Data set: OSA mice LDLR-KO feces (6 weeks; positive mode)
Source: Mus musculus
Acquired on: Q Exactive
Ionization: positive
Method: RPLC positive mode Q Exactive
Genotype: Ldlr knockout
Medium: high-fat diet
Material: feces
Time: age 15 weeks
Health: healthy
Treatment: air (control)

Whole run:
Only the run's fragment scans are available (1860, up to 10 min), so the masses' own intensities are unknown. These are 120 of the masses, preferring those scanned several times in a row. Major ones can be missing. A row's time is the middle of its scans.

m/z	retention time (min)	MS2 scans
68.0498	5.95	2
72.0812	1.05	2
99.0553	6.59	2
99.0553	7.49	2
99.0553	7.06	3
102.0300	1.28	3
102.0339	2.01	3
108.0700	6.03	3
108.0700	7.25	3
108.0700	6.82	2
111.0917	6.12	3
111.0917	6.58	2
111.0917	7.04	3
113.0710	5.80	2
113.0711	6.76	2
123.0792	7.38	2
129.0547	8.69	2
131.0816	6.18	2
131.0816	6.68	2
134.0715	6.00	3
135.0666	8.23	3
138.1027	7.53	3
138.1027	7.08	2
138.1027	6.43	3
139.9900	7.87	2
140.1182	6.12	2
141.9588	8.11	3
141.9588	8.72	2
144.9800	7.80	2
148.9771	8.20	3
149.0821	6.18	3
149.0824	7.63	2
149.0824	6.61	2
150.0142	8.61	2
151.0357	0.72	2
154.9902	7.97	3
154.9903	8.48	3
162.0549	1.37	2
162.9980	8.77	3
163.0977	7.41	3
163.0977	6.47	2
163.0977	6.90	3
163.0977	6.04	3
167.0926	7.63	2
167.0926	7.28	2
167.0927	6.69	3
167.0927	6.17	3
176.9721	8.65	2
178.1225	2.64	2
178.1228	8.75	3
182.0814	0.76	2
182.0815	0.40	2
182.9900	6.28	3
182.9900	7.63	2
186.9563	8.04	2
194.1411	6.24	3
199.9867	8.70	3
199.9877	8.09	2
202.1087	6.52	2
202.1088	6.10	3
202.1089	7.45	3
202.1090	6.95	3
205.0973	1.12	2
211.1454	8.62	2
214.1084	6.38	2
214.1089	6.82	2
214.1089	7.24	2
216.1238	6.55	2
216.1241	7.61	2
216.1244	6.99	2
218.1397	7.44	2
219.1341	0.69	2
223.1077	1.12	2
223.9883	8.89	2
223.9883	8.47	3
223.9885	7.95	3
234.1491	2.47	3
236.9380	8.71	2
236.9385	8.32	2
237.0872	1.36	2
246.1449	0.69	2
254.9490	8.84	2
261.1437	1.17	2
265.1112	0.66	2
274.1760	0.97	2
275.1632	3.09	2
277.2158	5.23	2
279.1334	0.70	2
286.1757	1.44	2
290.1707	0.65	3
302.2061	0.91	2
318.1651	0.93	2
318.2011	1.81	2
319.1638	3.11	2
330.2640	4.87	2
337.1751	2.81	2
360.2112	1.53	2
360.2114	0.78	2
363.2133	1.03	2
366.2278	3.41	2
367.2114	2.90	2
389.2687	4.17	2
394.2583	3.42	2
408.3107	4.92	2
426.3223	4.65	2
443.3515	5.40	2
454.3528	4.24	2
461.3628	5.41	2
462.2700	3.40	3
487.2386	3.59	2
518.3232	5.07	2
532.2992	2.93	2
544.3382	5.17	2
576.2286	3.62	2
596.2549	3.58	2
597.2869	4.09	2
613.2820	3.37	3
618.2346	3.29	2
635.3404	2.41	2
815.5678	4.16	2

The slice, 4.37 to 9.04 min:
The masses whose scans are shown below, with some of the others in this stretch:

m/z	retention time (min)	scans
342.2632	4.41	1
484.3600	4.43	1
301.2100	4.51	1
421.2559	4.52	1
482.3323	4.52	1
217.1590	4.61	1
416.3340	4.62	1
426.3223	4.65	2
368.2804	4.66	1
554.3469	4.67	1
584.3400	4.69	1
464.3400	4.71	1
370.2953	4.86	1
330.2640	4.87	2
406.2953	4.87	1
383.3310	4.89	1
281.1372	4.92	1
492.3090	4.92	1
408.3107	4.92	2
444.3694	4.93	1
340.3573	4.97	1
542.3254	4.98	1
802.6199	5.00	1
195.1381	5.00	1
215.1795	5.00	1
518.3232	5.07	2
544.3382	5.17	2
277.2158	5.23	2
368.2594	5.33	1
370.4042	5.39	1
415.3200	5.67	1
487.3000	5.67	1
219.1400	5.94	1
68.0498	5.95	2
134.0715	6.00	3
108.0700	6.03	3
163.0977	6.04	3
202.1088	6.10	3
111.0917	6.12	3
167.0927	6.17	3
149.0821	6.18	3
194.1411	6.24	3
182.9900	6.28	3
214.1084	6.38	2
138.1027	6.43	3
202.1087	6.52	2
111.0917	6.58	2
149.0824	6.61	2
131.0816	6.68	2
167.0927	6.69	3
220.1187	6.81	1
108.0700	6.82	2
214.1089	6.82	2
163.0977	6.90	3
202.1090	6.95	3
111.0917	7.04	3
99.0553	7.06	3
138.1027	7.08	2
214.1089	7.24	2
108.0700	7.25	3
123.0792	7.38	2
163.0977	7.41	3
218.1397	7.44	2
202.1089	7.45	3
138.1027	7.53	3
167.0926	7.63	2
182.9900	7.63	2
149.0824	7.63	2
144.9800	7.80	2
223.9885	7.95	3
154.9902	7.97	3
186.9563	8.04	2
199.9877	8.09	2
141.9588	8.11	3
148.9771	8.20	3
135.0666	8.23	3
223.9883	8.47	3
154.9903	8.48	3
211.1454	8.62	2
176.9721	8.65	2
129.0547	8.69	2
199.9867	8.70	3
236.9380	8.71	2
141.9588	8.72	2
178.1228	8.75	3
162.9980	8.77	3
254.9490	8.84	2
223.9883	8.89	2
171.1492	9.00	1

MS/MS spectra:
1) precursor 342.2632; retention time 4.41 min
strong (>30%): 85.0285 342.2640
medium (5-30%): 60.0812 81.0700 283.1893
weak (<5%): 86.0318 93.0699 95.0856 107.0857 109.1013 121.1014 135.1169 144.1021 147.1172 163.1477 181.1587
Lipid: CAR 12:1 (C19H35NO4, [M+H]+).
Peak assignments:
  342.2640 C19H36NO4+ (precursor)
  283.1893 C16H27O4+ (loss of C3H9N)
  163.1477 C12H19+
  147.1172 C11H15+
  95.0856 C7H11+
  85.0285 C4H5O2+
  81.0700 C6H9+
  60.0812 C3H10N+

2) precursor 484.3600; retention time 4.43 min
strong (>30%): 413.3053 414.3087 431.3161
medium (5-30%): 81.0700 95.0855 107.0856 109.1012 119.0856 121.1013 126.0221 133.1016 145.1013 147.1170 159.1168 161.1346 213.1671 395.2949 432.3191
Likely formula C27H46O6 ([M+NH4]+, ion C27H50NO6+). Confidence 0.96. Class: Steroids and steroid derivatives.
Possible structures for C27H46O6 [M+NH4]+ (probability):
  CC(CCC(O)C(C)C(=O)O)C1CCC2C3C(O)CC4CC(O)CCC4(C)C3CC(O)C12C 13%
  CC(CCCC(C)(O)C(=O)O)C1CCC2C3C(O)CC4CC(O)CCC4(C)C3CC(O)C12C 11%
  CC(CCC(O)C(C)C(=O)O)C1C(O)CC2C3C(O)CC4CC(O)CCC4(C)C3CCC21C 3%
  other 73%
Peak assignments:
  431.3161 C27H43O4+ (loss of 2 H2O + NH3)
  413.3053 C27H41O3+
  395.2949 C27H39O2+
  159.1168 C12H15+
  147.1170 C11H15+
  145.1013 C11H13+
  133.1016 C10H13+
  121.1013 C9H13+
  119.0856 C9H11+
  109.1012 C8H13+
  107.0856 C8H11+
  95.0855 C7H11+
  81.0700 C6H9+

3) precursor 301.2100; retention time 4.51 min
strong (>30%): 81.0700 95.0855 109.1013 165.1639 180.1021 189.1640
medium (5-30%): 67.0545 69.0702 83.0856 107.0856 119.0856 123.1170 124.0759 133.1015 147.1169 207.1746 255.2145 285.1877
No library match. Formula candidates: C15H29N2O4+, score 0.08. Small ions: 165.1639 C12H21+, 109.1013 C8H13+, 107.0856 C8H11+, 95.0855 C7H11+, 83.0856 C6H11+, 81.0700 C6H9+, 69.0702 C5H9+, 67.0545 C5H7+.

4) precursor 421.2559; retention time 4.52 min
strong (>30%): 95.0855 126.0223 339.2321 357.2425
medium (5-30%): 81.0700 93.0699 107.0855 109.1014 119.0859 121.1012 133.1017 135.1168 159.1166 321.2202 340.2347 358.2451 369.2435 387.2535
The ion is C24H37O6+. Confidence 1.00. Class: Steroids and steroid derivatives.
Peak assignments:
  357.2425 C23H33O3+ (loss of CH2O2 + H2O)
  339.2321 C23H31O2+
  321.2202 C23H29O+
  159.1166 C12H15+
  135.1168 C10H15+
  133.1017 C10H13+
  121.1012 C9H13+
  119.0859 C9H11+
  109.1014 C8H13+
  107.0855 C8H11+
  95.0855 C7H11+
  93.0699 C7H9+
  81.0700 C6H9+

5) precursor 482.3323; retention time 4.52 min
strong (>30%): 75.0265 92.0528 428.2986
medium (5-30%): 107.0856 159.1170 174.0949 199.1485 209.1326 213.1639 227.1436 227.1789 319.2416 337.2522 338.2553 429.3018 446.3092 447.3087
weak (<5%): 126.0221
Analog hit: Met-CA | CSCCC(NC(=O)CCC(C)C1CCC2C3C(O)CC4CC(O)CCC4(C)C3CC(O)C12C)C(=O)O | [M+H]+ | delta -58.0055 | -C2H2O2. Ion C27H48NO4S+, neutral C27H47NO4S. The formula is firmer than the structure.
Peak assignments:
  446.3092 C27H44NO2S+ (loss of 2 H2O)
  428.2986 C27H42NOS+ (loss of 3 H2O)
  337.2522 C24H33O+
  319.2416 C24H31+
  227.1789 C17H23+
  227.1436 C16H19O+
  213.1639 C16H21+
  209.1326 C16H17+
  199.1485 C15H19+
  174.0949 C8H16NOS+
  159.1170 C12H15+
  107.0856 C8H11+
  92.0528 C3H10NS+
  75.0265 C3H7S+

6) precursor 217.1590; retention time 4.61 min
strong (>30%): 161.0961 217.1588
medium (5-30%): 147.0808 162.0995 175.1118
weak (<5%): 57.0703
The ion is C15H21O+. Confidence 1.00.
Peak assignments:
  217.1588 C15H21O+ (precursor)
  175.1118 C12H15O+ (loss of C3H6)
  161.0961 C11H13O+ (loss of C4H8)
  147.0808 C10H11O+ (loss of C5H10)

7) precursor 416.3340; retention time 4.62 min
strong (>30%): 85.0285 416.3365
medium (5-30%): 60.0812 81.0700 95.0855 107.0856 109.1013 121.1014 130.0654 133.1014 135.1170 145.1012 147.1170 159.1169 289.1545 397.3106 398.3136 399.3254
Ion formula probably C23H46NO5+. This scan alone may not settle the call. Confidence 0.70.
Peak assignments:
  416.3365 C23H46NO5+ (precursor)
  159.1169 C12H15+
  147.1170 C11H15+
  145.1012 C11H13+
  135.1170 C10H15+
  133.1014 C10H13+
  130.0654 C9H8N+
  121.1014 C9H13+
  109.1013 C8H13+
  107.0856 C8H11+
  95.0855 C7H11+
  85.0285 C4H5O2+
  81.0700 C6H9+
  60.0812 C3H10N+

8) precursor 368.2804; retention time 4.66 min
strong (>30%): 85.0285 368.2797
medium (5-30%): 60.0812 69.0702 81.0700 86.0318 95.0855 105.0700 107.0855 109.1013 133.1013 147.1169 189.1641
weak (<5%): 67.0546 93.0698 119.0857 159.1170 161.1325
The ion is C21H38NO4+. Confidence 1.00. Class: Fatty Acyls.
Peak assignments:
  368.2797 C21H38NO4+ (precursor)
  189.1641 C14H21+
  161.1325 C12H17+
  159.1170 C12H15+
  147.1169 C11H15+
  133.1013 C10H13+
  119.0857 C9H11+
  109.1013 C8H13+
  107.0855 C8H11+
  105.0700 C8H9+
  95.0855 C7H11+
  93.0698 C7H9+
  85.0285 C4H5O2+
  81.0700 C6H9+
  69.0702 C5H9+
  67.0546 C5H7+
  60.0812 C3H10N+

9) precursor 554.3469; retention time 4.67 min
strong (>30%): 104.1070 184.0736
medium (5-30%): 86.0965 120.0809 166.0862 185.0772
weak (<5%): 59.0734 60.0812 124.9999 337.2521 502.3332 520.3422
Tentatively the lipid PC 18:0;O (C26H52NO9P, [M+H]+). Confidence 0.90.
Peak assignments:
  184.0736 C5H15NO4P+
  166.0862 C9H12NO2+
  124.9999 C2H6O4P+
  120.0809 C8H10N+
  104.1070 C5H14NO+
  86.0965 C5H12N+

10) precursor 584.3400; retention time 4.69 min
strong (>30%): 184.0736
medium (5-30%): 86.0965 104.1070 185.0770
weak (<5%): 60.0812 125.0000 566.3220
Tentatively the lipid LPC 22:6;O (C30H50NO8P, [M+H]+). Confidence 0.58.
Peak assignments:
  566.3220 C30H49NO7P+ (loss of H2O)
  184.0736 C5H15NO4P+
  125.0000 C2H6O4P+
  104.1070 C5H14NO+
  86.0965 C5H12N+

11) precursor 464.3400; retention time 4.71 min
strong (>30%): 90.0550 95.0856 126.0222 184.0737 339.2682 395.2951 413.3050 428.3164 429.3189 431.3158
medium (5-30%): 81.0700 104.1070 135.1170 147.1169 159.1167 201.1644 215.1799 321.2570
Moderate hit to Alanine conjugated chenodeoxycholic acid, CC(NC(=O)CCC(C)C1CCC2C3C(O)CC4CC(O)CCC4(C)C3CCC12C)C(=O)O; C27H45NO5 as [M+H]+. The formula is firmer than the structure.
Peak assignments:
  428.3164 C27H42NO3+ (loss of 2 H2O)
  339.2682 C24H35O+
  321.2570 C24H33+
  215.1799 C16H23+
  201.1644 C15H21+
  159.1167 C12H15+
  147.1169 C11H15+
  135.1170 C10H15+
  104.1070 C5H14NO+
  95.0856 C7H11+
  90.0550 C3H8NO2+
  81.0700 C6H9+

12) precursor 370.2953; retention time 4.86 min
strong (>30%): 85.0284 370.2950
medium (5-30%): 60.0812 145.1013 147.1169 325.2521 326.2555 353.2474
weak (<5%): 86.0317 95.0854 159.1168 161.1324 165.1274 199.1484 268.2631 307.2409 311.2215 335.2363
[M+H]+ of CAR 14:1, C21H39NO4 (rule-based lipid annotation). The chain is known only by its carbons and double bonds.
Peak assignments:
  370.2950 C21H40NO4+ (precursor)
  199.1484 C15H19+
  147.1169 C11H15+
  145.1013 C11H13+
  85.0284 C4H5O2+
  60.0812 C3H10N+

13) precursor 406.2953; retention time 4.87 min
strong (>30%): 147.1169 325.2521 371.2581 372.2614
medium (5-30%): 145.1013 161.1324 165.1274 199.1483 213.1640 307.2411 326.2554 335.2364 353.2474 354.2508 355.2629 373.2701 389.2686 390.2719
Likely formula C24H36O4 ([M+NH4]+, ion C24H40NO4+). Confidence 0.98. Class: Steroids and steroid derivatives.
Possible structures for C24H36O4 [M+NH4]+ (probability):
  3,12-Diketocholanic acid, CC(CCC(=O)O)C1CCC2C3CCC4CC(=O)CCC4(C)C3CC(=O)C12C 45%
  3,7-Diketocholanic acid, CC(CCC(=O)O)C1CCC2C3C(=O)CC4CC(=O)CCC4(C)C3CCC12C 7%
  other 48%
Peak assignments:
  389.2686 C24H37O4+ (loss of NH3)
  371.2581 C24H35O3+ (loss of H2O + NH3)
  353.2474 C24H33O2+ (loss of 2 H2O + NH3)
  335.2364 C24H31O+
  325.2521 C23H33O+
  307.2411 C23H31+
  213.1640 C16H21+
  199.1483 C15H19+
  165.1274 C11H17O+
  161.1324 C12H17+
  147.1169 C11H15+
  145.1013 C11H13+

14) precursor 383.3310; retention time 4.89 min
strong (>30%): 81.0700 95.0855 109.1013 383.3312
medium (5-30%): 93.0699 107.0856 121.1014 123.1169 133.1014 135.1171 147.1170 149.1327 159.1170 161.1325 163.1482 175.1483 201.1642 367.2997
The ion is C27H43O+. Confidence 0.99. Class: Steroids and steroid derivatives.
Possible structures (probability):
  CC(CO)CC=CC(C)C1CCC2C3=CC=C4CCCCC4(C)C3CCC21C as [M+H]+ 28%
  24-oxocholesterol (LMST01010133), CC(C)C(=O)CCC(C)C1CCC2C3CC=C4CC(O)CCC4(C)C3CCC12C as [M+H-H2O]+ 7%
  cholest-5-en-23-yn-3beta-ol, CC(C)C#CCC(C)C1CCC2C3CC=C4CC(O)CCC4(C)C3CCC12C as [M+H]+ 3%
  C=C(C)C(=O)CCC(C)C1CCC2C3CC=C4CCCCC4(C)C3CCC12C as [M+H]+ (in silico) 3%
  other 59%
Peak assignments:
  383.3312 C27H43O+ (precursor)
  367.2997 C26H39O+ (loss of CH4)
  201.1642 C15H21+
  175.1483 C13H19+
  163.1482 C12H19+
  161.1325 C12H17+
  159.1170 C12H15+
  149.1327 C11H17+
  147.1170 C11H15+
  135.1171 C10H15+
  133.1014 C10H13+
  123.1169 C9H15+
  121.1014 C9H13+
  109.1013 C8H13+
  107.0856 C8H11+
  95.0855 C7H11+
  93.0699 C7H9+
  81.0700 C6H9+

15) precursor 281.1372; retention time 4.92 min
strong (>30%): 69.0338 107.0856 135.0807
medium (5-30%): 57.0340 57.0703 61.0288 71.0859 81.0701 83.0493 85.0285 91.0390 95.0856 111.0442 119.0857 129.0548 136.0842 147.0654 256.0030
The ion is C15H21O5+. Confidence 1.00.
Possible structures for C15H22O6 [M+H-H2O]+ (probability):
  Cc1ccc(C2OC(CO)C(O)C(C(O)CO)O2)cc1C 27%
  Cc1ccc(C2OCC(O)C(C(O)C(O)CO)O2)cc1C 9%
  Cc1ccc(C2OCC(O)C(C(O)C(O)CO)O2)c(C)c1 7%
  other 57%
Peak assignments:
  147.0654 C6H11O4+
  135.0807 C9H11O+
  129.0548 C6H9O3+
  119.0857 C9H11+
  111.0442 C6H7O2+
  107.0856 C8H11+
  95.0856 C7H11+
  91.0390 C3H7O3+
  85.0285 C4H5O2+
  83.0493 C5H7O+
  81.0701 C6H9+
  71.0859 C5H11+
  69.0338 C4H5O+
  61.0288 C2H5O2+
  57.0703 C4H9+
  57.0340 C3H5O+

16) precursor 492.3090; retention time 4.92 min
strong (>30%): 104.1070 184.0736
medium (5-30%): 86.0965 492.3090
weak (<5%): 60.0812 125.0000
LPC 16:2, C24H46NO7P, [M+H]+; lysophosphatidylcholine by its class-specific fragments.
Peak assignments:
  492.3090 C24H47NO7P+ (precursor)
  184.0736 C5H15NO4P+
  125.0000 C2H6O4P+
  104.1070 C5H14NO+
  86.0965 C5H12N+

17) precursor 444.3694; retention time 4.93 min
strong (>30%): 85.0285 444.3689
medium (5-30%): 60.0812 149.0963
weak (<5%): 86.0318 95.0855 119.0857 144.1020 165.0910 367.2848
Lipid: CAR 18:0;O (C25H49NO5, [M+H]+). Only the carbons, unsaturation and extra oxygens of the chain are known.
Peak assignments:
  444.3689 C25H50NO5+ (precursor)
  367.2848 C22H39O4+
  165.0910 C10H13O2+
  149.0963 C10H13O+
  85.0285 C4H5O2+
  60.0812 C3H10N+

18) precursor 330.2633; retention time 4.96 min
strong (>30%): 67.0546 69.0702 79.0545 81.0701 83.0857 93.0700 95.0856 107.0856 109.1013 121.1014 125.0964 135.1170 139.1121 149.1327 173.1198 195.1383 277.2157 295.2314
The ion is C18H36NO4+. Confidence 1.00.
Peak assignments:
  277.2157 C18H29O2+ (loss of 2 H2O + NH3)
  173.1198 C12H15N+•
  149.1327 C11H17+
  139.1121 C9H15O+
  135.1170 C10H15+
  125.0964 C8H13O+
  121.1014 C9H13+
  109.1013 C8H13+
  107.0856 C8H11+
  95.0856 C7H11+
  93.0700 C7H9+
  83.0857 C6H11+
  81.0701 C6H9+
  79.0545 C6H7+
  69.0702 C5H9+
  67.0546 C5H7+

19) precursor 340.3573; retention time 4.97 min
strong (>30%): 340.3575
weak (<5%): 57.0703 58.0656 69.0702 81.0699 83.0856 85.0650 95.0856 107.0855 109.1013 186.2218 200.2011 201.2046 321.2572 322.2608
The ion is C22H46NO+. Confidence 0.92.
Possible structures for C22H46NO [M]+ (probability):
  CCCCCCCCCC[N+](C)(C)CCCCCCCCC(C)=O (in silico) 12%
  other 88%
Peak assignments:
  340.3575 C22H46NO+ (precursor)
  200.2011 C12H26NO+
  186.2218 C12H28N+
  109.1013 C8H13+
  107.0855 C8H11+
  95.0856 C7H11+
  85.0650 C5H9O+
  83.0856 C6H11+
  81.0699 C6H9+
  69.0702 C5H9+
  58.0656 C3H8N+
  57.0703 C4H9+

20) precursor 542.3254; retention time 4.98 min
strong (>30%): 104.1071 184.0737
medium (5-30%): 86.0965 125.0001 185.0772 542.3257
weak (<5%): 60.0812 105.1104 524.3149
LPC 20:5, C28H48NO7P, [M+H]+; lysophosphatidylcholine by its class-specific fragments.
Peak assignments:
  542.3257 C28H49NO7P+ (precursor)
  184.0737 C5H15NO4P+
  125.0001 C2H6O4P+
  104.1071 C5H14NO+
  86.0965 C5H12N+
  60.0812 C3H10N+

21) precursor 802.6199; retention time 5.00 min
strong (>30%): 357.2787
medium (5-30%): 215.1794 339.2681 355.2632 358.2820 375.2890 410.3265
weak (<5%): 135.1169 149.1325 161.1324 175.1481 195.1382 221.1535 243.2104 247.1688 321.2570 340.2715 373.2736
The ion is C48H84NO8+. This ion alone may not settle the call. Confidence 0.98.
Peak assignments:
  410.3265 C24H44NO4+
  375.2890 C24H39O3+
  373.2736 C24H37O3+
  357.2787 C24H37O2+
  355.2632 C24H35O2+
  339.2681 C24H35O+
  221.1535 C14H21O2+
  215.1794 C16H23+
  195.1382 C12H19O2+
  135.1169 C10H15+

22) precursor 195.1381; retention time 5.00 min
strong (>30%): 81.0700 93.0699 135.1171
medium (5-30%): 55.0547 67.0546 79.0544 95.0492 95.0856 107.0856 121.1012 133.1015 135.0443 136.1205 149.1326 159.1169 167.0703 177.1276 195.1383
The ion is C12H19O2+. Confidence 1.00. Class: Lactones.
Peak assignments:
  195.1383 C12H19O2+ (precursor)
  177.1276 C12H17O+ (loss of H2O)
  159.1169 C12H15+ (loss of 2 H2O)
  149.1326 C11H17+ (loss of CH2O2)
  135.1171 C10H15+ (loss of C2H4O2)
  133.1015 C10H13+ (loss of C2H6O2)
  121.1012 C9H13+ (loss of C3H6O2)
  107.0856 C8H11+ (loss of C4H8O2)
  95.0856 C7H11+
  95.0492 C6H7O+
  93.0699 C7H9+
  81.0700 C6H9+
  79.0544 C6H7+
  67.0546 C5H7+
  55.0547 C4H7+

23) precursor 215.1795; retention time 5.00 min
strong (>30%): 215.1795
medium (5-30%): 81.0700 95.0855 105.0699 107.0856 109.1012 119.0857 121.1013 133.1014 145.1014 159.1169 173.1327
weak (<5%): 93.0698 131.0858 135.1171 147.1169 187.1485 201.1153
The ion is C16H23+. May be an in-source fragment. Confidence 1.00.
Peak assignments:
  215.1795 C16H23+ (precursor)
  187.1485 C14H19+ (loss of C2H4)
  173.1327 C13H17+ (loss of C3H6)
  159.1169 C12H15+ (loss of C4H8)
  147.1169 C11H15+ (loss of C5H8)
  145.1014 C11H13+ (loss of C5H10)
  135.1171 C10H15+ (loss of C6H8)
  133.1014 C10H13+ (loss of C6H10)
  131.0858 C10H11+ (loss of C6H12)
  121.1013 C9H13+ (loss of C7H10)
  119.0857 C9H11+ (loss of C7H12)
  109.1012 C8H13+
  107.0856 C8H11+
  105.0699 C8H9+
  95.0855 C7H11+
  93.0698 C7H9+
  81.0700 C6H9+

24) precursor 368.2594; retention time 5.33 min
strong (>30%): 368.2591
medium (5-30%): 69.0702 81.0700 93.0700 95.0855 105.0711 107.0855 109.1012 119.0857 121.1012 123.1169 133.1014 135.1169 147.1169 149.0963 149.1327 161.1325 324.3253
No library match. No confident formula. Small ions: 161.1325 C12H17+, 149.1327 C11H17+, 147.1169 C11H15+, 135.1169 C10H15+, 133.1014 C10H13+, 123.1169 C9H15+, 121.1012 C9H13+, 119.0857 C9H11+, 109.1012 C8H13+, 107.0855 C8H11+, 105.0711 C8H9+, 95.0855 C7H11+, 93.0700 C7H9+, 81.0700 C6H9+, 69.0702 C5H9+.

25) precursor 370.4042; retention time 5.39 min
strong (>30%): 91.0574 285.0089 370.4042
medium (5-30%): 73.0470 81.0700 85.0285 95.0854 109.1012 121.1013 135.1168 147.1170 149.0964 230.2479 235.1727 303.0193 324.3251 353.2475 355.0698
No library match. No confident formula. Small ions: 147.1170 C11H15+, 135.1168 C10H15+, 121.1013 C9H13+, 109.1012 C8H13+, 95.0854 C7H11+, 85.0285 C4H5O2+, 81.0700 C6H9+.

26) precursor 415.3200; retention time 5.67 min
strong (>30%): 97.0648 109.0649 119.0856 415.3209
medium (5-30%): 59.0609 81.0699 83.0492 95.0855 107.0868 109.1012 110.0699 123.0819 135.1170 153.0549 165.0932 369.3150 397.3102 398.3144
[M+H]+ of C27H42O3; a weak lead is Delta4-dafachronate, CC(CCCC(C)C1CCC2C3CCC4=CC(=O)CCC4(C)C3CCC12C)C(=O)O or something close to it. Confidence 0.51. Class: Steroids and steroid derivatives.
Possible structures for C27H42O3 [M+H]+ (probability):
  Delta4-dafachronate, CC(CCCC(C)C1CCC2C3CCC4=CC(=O)CCC4(C)C3CCC12C)C(=O)O 35%
  CC(C)CCCC(C(=O)O)C1CCC2C3CCC4=CC(=O)CCC4(C)C3CCC12C (in silico) 5%
  other 60%
Peak assignments:
  415.3209 C27H43O3+ (precursor)
  397.3102 C27H41O2+ (loss of H2O)
  369.3150 C26H41O+ (loss of CH2O2)
  153.0549 C8H9O3+
  135.1170 C10H15+
  119.0856 C9H11+
  109.1012 C8H13+
  109.0649 C7H9O+
  107.0868 C8H11+
  97.0648 C6H9O+
  95.0855 C7H11+
  83.0492 C5H7O+
  81.0699 C6H9+

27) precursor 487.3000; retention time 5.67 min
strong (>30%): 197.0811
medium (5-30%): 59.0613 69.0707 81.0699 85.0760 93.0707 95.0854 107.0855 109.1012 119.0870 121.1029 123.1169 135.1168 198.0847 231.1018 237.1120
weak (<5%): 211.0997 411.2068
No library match. No confident formula. Small ions: 135.1168 C10H15+, 123.1169 C9H15+, 109.1012 C8H13+, 107.0855 C8H11+, 95.0854 C7H11+, 93.0707 C7H9+, 85.0760 C4H9N2+, 81.0699 C6H9+, 69.0707 C5H9+, 59.0613 C2H7N2+.

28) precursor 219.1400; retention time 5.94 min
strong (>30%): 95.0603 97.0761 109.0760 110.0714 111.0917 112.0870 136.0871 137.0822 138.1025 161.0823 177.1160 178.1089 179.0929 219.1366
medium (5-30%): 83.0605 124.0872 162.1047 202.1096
The ion at 110.0714 would be the monomer if this is a proton-bound dimer. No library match. No confident formula.

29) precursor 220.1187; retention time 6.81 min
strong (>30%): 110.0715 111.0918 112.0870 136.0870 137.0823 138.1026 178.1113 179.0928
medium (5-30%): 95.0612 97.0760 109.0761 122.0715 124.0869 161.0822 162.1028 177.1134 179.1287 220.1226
Ion formula probably C10H14N5O+. Confidence 0.69.
Peak assignments:
  179.0928 C8H11N4O+ (loss of C2H3N)
  162.1028 C9H12N3+ (loss of CH2N2O)
  161.0822 C8H9N4+ (loss of C2H5NO)
  138.1026 C7H12N3+ (loss of C3H2N2O)
  137.0823 C6H9N4+ (loss of C4H5NO)
  136.0870 C7H10N3+ (loss of C3H4N2O)
  124.0869 C6H10N3+ (loss of C4H4N2O)
  122.0715 C6H8N3+ (loss of C4H6N2O)
  112.0870 C5H10N3+
  111.0918 C6H11N2+
  110.0715 C5H8N3+
  109.0761 C6H9N2+
  97.0760 C5H9N2+
  95.0612 C5H7N2+

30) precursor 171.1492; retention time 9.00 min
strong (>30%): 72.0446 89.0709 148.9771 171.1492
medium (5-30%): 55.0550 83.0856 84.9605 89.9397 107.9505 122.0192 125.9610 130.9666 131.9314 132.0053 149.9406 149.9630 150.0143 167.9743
Ion formula probably C9H19N2O+. This scan alone may not settle the call.

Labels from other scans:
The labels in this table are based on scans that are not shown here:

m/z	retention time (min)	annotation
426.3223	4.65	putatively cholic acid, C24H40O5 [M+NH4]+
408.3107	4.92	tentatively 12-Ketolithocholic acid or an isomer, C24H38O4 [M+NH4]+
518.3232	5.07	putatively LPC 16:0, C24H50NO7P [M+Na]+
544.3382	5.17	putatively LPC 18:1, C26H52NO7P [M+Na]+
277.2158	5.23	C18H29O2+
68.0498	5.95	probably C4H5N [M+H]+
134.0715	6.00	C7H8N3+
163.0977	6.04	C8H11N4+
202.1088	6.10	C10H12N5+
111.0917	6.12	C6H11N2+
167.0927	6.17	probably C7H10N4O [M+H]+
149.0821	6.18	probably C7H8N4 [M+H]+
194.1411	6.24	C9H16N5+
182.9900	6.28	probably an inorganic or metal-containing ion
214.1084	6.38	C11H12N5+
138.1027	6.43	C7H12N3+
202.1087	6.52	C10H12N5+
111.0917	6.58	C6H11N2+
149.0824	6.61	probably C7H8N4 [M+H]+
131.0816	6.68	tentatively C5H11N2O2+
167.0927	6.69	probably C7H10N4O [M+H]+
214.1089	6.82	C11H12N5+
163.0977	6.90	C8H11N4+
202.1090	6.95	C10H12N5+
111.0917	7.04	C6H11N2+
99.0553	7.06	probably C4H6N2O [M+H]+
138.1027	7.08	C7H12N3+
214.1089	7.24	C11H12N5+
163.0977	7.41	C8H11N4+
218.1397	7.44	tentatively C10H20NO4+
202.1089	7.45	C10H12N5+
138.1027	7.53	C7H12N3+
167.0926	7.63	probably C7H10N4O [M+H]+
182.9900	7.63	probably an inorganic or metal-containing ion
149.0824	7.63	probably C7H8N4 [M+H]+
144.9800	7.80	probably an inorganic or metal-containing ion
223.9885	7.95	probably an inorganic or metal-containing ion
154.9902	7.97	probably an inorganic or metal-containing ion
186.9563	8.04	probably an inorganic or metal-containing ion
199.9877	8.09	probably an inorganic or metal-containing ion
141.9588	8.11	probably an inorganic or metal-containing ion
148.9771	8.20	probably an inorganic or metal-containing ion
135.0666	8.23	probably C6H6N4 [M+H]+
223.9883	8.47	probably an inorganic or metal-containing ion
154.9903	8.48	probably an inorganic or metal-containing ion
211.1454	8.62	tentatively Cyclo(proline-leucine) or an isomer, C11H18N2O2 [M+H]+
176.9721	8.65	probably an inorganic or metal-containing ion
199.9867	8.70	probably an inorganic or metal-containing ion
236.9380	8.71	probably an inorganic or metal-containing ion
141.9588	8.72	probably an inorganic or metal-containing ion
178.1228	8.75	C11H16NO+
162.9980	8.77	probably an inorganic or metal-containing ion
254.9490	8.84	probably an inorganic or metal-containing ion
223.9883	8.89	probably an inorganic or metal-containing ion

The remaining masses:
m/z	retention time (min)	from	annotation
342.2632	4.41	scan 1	CAR 12:1, C19H35NO4 [M+H]+
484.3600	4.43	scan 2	probably C27H46O6 [M+NH4]+
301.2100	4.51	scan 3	unlabelled
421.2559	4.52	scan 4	C24H37O6+
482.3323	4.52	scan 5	probably C27H47NO4S [M+H]+
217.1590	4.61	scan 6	C15H21O+
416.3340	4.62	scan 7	tentatively C23H46NO5+
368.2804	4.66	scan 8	C21H38NO4+
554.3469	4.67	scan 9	tentatively PC 18:0;O, C26H52NO9P [M+H]+
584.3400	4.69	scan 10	tentatively LPC 22:6;O, C30H50NO8P [M+H]+
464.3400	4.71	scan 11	tentatively Alanine conjugated chenodeoxycholic acid or an isomer, C27H45NO5 [M+H]+
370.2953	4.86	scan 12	CAR 14:1, C21H39NO4 [M+H]+
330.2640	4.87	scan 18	C18H36NO4+
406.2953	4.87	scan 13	probably C24H36O4 [M+NH4]+
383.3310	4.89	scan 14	C27H43O+
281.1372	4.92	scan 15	C15H21O5+
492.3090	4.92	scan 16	LPC 16:2, C24H46NO7P [M+H]+
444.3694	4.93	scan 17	CAR 18:0;O, C25H49NO5 [M+H]+
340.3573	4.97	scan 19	C22H46NO+
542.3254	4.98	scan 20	LPC 20:5, C28H48NO7P [M+H]+
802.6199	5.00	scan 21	probably C48H84NO8+
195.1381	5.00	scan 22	C12H19O2+
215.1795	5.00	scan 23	C16H23+
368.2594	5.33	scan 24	unlabelled
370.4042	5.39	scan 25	unlabelled
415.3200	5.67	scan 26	tentatively Delta4-dafachronate or an isomer, C27H42O3 [M+H]+
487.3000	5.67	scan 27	unlabelled
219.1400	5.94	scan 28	unlabelled
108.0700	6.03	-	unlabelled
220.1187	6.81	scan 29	tentatively C10H14N5O+
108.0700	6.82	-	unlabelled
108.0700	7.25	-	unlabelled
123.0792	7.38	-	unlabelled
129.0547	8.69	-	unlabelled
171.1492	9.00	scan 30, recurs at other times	tentatively C9H19N2O+ (perhaps background, or a peak's tail)